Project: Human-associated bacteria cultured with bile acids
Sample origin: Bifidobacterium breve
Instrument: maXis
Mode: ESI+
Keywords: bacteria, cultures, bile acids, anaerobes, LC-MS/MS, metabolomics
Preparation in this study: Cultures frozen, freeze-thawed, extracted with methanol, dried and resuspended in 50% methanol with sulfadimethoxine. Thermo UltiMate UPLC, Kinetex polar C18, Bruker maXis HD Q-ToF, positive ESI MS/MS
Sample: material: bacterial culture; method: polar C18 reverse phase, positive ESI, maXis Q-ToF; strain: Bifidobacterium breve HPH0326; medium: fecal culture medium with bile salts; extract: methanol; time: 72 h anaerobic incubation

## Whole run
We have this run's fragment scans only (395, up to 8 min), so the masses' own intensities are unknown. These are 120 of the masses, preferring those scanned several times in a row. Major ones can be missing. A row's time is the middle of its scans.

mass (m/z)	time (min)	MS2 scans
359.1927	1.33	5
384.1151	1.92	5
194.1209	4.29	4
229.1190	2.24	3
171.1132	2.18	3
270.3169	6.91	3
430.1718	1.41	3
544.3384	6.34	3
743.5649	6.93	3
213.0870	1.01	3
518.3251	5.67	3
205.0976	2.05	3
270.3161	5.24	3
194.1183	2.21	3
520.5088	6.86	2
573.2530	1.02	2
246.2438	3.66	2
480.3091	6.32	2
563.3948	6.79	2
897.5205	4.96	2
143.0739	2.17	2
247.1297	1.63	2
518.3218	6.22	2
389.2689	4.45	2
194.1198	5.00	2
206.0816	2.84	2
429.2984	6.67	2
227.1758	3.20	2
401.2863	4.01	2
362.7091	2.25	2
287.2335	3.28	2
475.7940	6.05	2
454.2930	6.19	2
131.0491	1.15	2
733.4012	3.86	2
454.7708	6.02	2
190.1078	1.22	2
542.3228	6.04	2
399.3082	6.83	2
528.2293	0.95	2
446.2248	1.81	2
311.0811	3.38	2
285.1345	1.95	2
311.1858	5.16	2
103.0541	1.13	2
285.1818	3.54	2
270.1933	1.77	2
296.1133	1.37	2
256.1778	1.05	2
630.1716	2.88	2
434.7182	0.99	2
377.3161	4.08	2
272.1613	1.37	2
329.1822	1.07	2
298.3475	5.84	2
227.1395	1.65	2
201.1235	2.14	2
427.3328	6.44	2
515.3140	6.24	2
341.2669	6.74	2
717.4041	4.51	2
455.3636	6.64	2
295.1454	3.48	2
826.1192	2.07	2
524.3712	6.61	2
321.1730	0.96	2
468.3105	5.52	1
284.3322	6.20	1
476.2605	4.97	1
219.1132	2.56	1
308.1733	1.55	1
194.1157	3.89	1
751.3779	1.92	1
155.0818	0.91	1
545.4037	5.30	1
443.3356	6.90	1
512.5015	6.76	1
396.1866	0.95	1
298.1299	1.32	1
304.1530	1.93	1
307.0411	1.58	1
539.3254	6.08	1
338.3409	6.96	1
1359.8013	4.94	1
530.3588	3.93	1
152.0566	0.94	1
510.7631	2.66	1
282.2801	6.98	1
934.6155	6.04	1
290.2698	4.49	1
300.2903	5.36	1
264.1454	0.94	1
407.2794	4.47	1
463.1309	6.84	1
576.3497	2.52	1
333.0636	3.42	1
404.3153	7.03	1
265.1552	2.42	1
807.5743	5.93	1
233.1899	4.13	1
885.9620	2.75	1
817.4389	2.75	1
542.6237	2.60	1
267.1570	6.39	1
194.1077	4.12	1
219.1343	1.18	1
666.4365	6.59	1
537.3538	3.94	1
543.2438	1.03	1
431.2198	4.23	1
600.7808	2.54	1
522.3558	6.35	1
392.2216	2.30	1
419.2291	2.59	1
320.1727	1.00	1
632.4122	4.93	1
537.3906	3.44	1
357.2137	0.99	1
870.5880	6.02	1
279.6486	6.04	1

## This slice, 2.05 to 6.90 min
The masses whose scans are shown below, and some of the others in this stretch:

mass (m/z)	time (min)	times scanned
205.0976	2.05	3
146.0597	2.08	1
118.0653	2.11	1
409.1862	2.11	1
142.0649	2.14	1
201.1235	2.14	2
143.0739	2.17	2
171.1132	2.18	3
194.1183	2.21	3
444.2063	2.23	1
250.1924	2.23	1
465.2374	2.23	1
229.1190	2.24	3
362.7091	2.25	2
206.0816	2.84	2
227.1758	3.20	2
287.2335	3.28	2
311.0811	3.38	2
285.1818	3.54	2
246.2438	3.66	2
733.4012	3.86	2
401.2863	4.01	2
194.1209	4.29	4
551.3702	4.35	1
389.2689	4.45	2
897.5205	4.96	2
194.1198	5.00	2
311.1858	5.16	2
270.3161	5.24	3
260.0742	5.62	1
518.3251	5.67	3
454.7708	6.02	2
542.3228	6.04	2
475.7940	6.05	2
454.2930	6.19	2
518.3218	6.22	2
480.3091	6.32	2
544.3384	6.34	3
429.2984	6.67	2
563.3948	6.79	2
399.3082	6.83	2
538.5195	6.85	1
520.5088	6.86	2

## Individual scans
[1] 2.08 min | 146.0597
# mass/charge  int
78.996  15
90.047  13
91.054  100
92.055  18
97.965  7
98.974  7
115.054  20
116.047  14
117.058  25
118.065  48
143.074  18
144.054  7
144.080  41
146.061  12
The ion is C9H8NO+. Likely class: Indoles and derivatives. This scan alone may not settle the call.
Fragment ions:
  118.065: C8H8N+ (loss of CO)
  91.054: C7H7+ (loss of C2HNO)
  90.047: C7H6+•

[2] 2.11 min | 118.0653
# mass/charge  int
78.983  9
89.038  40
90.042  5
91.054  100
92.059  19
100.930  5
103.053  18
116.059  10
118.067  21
The ion is C8H8N+. This scan alone may not settle the call.
Fragment ions:
  91.054: C7H7+ (loss of HCN)
  89.038: C7H5+ (loss of CH3N)

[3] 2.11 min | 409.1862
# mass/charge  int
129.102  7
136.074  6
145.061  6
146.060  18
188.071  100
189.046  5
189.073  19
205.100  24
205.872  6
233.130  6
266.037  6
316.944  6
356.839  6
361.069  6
C22H25N4O4+; most likely C22H24N4O4 as [M+H]+. No structure assigned.
Fragment ions:
  188.071: C11H10NO2+
  146.060: C9H8NO+
  145.061: C5H9N2O3+
  129.102: C6H13N2O+

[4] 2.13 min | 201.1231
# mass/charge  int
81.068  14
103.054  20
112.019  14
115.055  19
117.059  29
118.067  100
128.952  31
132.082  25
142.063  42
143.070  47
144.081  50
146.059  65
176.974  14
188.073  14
Ion formula probably C9H17N2O3+. This scan alone may not settle the call. Some main peaks are unassigned, so the spectrum may be mixed.

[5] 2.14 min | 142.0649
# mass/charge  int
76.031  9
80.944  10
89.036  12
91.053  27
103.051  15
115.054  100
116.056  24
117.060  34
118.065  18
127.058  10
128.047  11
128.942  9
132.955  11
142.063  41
Ion formula probably C10H8N+. This scan alone may not settle the call.

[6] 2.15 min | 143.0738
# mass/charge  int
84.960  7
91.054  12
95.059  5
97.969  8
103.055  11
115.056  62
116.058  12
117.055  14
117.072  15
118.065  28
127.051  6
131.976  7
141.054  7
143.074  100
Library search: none. No confident formula.

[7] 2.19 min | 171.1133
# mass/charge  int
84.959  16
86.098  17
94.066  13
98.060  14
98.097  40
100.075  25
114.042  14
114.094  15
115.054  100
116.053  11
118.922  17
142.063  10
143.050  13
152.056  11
C8H15N2O2+; most likely C8H14N2O2 as [M+H]+. No structure assigned. Some main peaks are unassigned, so the spectrum may be mixed.

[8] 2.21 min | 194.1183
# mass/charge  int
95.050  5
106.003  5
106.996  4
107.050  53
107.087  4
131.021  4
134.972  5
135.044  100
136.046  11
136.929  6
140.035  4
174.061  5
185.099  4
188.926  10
The ion is C11H16NO2+. This scan alone may not settle the call.
Fragment ions:
  135.044: C8H7O2+ (loss of C3H9N)
  107.050: C7H7O+ (loss of C4H9NO)

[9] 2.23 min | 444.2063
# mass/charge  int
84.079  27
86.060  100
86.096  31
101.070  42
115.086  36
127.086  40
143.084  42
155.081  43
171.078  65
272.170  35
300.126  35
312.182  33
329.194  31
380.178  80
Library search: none. No confident formula. Fragments with one fitting formula: 115.086 C5H11N2O+, 86.096 C5H12N+, 86.060 C4H8NO+. Often a marker: 86.096 (leucine or isoleucine immonium); isomers are possible.

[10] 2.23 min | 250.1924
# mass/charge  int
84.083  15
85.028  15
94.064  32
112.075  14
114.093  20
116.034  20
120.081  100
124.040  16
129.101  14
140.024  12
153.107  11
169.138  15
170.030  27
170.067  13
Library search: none. No confident formula. Fragments with one fitting formula: 120.081 C8H10N+, 94.064 C6H8N+. Often a marker: 120.081 (phenylalanine immonium); isomers are possible.

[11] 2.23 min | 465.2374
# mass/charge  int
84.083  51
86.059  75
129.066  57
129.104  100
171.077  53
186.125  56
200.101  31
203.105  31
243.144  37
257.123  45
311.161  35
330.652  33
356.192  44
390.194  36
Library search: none. No confident formula. Fragments with one fitting formula: 86.059 C4H8NO+.

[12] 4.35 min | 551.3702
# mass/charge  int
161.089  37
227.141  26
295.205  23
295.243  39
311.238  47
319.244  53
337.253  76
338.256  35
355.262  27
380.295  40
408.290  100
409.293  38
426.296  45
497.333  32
C30H51N2O7+; most likely C30H50N2O7 as [M+H]+. No structure assigned.
Fragment ions:
  497.333: C27H47NO7+•
  426.296: C24H42O6+•
  408.290: C27H38NO2+
  355.262: C24H35O2+ (loss of C6H16N2O5)
  311.238: C22H31O+
  295.243: C22H31+
  295.205: C21H27O+
Chance of each structure for C30H50N2O7 [M+H]+:
  CC(NC(=O)C(C)NC(=O)CCC(C)C1CCC2C3C(O)CC4CC(O)CCC4(C)C3CC(O)C12C)C(=O)O (in silico) (0.21)
  CC(CCC(=O)NCCC(=O)NCCC(=O)O)C1CCC2C3C(O)CC4CC(O)CCC4(C)C3CC(O)C12C (0.05)
  none of these (0.74)

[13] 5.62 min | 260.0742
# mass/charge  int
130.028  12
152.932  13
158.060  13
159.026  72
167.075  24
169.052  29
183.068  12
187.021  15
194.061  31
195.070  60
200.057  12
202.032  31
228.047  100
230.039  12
Ion formula probably C14H14NO2S+.
Fragment ions:
  230.039: C13H10O2S+•
  228.047: C13H10NOS+ (loss of CH4O)
  202.032: C11H8NOS+ (loss of C3H6O)
  194.061: C13H8NO+
  187.021: C11H7OS+ (loss of C3H7NO)
  183.068: C12H9NO+•
  169.052: C11H7NO+•
  159.026: C10H7S+ (loss of C4H7NO2)
  158.060: C10H8NO+ (loss of C4H6OS)

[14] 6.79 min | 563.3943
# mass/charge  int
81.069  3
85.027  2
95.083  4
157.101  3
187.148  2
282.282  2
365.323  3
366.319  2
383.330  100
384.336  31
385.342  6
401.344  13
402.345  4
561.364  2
C33H55O7+; most likely C33H54O7 as [M+H]+. No structure assigned.
Fragment ions:
  383.330: C27H43O+ (loss of C6H12O6)

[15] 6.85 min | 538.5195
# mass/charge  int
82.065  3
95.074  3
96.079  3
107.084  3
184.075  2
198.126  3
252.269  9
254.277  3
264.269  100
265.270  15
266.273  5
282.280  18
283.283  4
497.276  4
Cer 18:1;O2/16:0, C34H67NO3, [M+H]+; ceramide by its class-specific fragments. Double-bond positions are not determined.
Fragment ions:
  282.280: C18H36NO+
  264.269: C18H34N+
  252.269: C17H34N+

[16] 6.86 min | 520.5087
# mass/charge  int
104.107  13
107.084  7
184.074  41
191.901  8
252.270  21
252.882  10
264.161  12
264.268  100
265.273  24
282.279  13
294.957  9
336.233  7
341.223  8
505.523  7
Elutes with scan 15, and together they fit one molecule, C34H67NO3, as [M+H]+ there and [M+H-H2O]+ here. The ion is then C34H66NO2+.
Fragment ions:
  282.279: C18H36NO+
  264.268: C18H34N+
  252.270: C17H34N+
  104.107: C5H14NO+

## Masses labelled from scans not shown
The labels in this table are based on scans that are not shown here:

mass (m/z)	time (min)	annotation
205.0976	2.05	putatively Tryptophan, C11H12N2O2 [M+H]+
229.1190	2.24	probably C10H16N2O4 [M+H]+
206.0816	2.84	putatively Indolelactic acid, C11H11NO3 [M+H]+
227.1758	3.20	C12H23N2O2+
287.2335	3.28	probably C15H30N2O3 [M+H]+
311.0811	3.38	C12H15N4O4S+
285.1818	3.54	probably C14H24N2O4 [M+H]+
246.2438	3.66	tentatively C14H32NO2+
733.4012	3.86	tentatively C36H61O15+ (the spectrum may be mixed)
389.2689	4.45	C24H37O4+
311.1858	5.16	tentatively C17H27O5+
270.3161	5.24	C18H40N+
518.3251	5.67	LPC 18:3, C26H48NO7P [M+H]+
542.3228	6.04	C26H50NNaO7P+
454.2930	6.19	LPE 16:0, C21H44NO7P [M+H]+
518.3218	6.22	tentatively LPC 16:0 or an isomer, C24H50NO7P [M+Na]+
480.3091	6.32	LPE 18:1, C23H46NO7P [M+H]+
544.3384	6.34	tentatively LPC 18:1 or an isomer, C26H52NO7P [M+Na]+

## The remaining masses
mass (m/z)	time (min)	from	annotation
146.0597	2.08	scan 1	probably C9H8NO+
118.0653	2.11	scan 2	probably C8H8N+
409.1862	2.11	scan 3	probably C22H24N4O4 [M+H]+
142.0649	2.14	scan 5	tentatively C10H8N+
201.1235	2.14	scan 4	tentatively C9H17N2O3+ (the spectrum may be mixed)
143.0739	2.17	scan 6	unlabelled
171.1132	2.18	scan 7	probably C8H14N2O2 [M+H]+ (the spectrum may be mixed)
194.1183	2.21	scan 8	probably C11H16NO2+
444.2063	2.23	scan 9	unlabelled
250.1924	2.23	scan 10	unlabelled
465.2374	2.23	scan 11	unlabelled
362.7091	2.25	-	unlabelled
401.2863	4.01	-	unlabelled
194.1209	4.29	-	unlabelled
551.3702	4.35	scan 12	probably C30H50N2O7 [M+H]+
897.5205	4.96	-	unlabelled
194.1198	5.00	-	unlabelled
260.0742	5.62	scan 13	tentatively C14H14NO2S+
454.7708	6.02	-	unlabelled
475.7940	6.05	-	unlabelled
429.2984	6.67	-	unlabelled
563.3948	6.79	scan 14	probably C33H54O7 [M+H]+
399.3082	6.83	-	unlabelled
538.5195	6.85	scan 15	Cer 18:1;O2/16:0, C34H67NO3 [M+H]+
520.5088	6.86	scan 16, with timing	probably [M+H-H2O]+ of the molecule that gives 538.5195 (Cer 18:1;O2/16:0)

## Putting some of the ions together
- At 6.85 min, 2 masses probably come from one molecule, Cer 18:1;O2/16:0 (C34H67NO3): 538.5195 [M+H]+ and 520.5088 [M+H-H2O]+.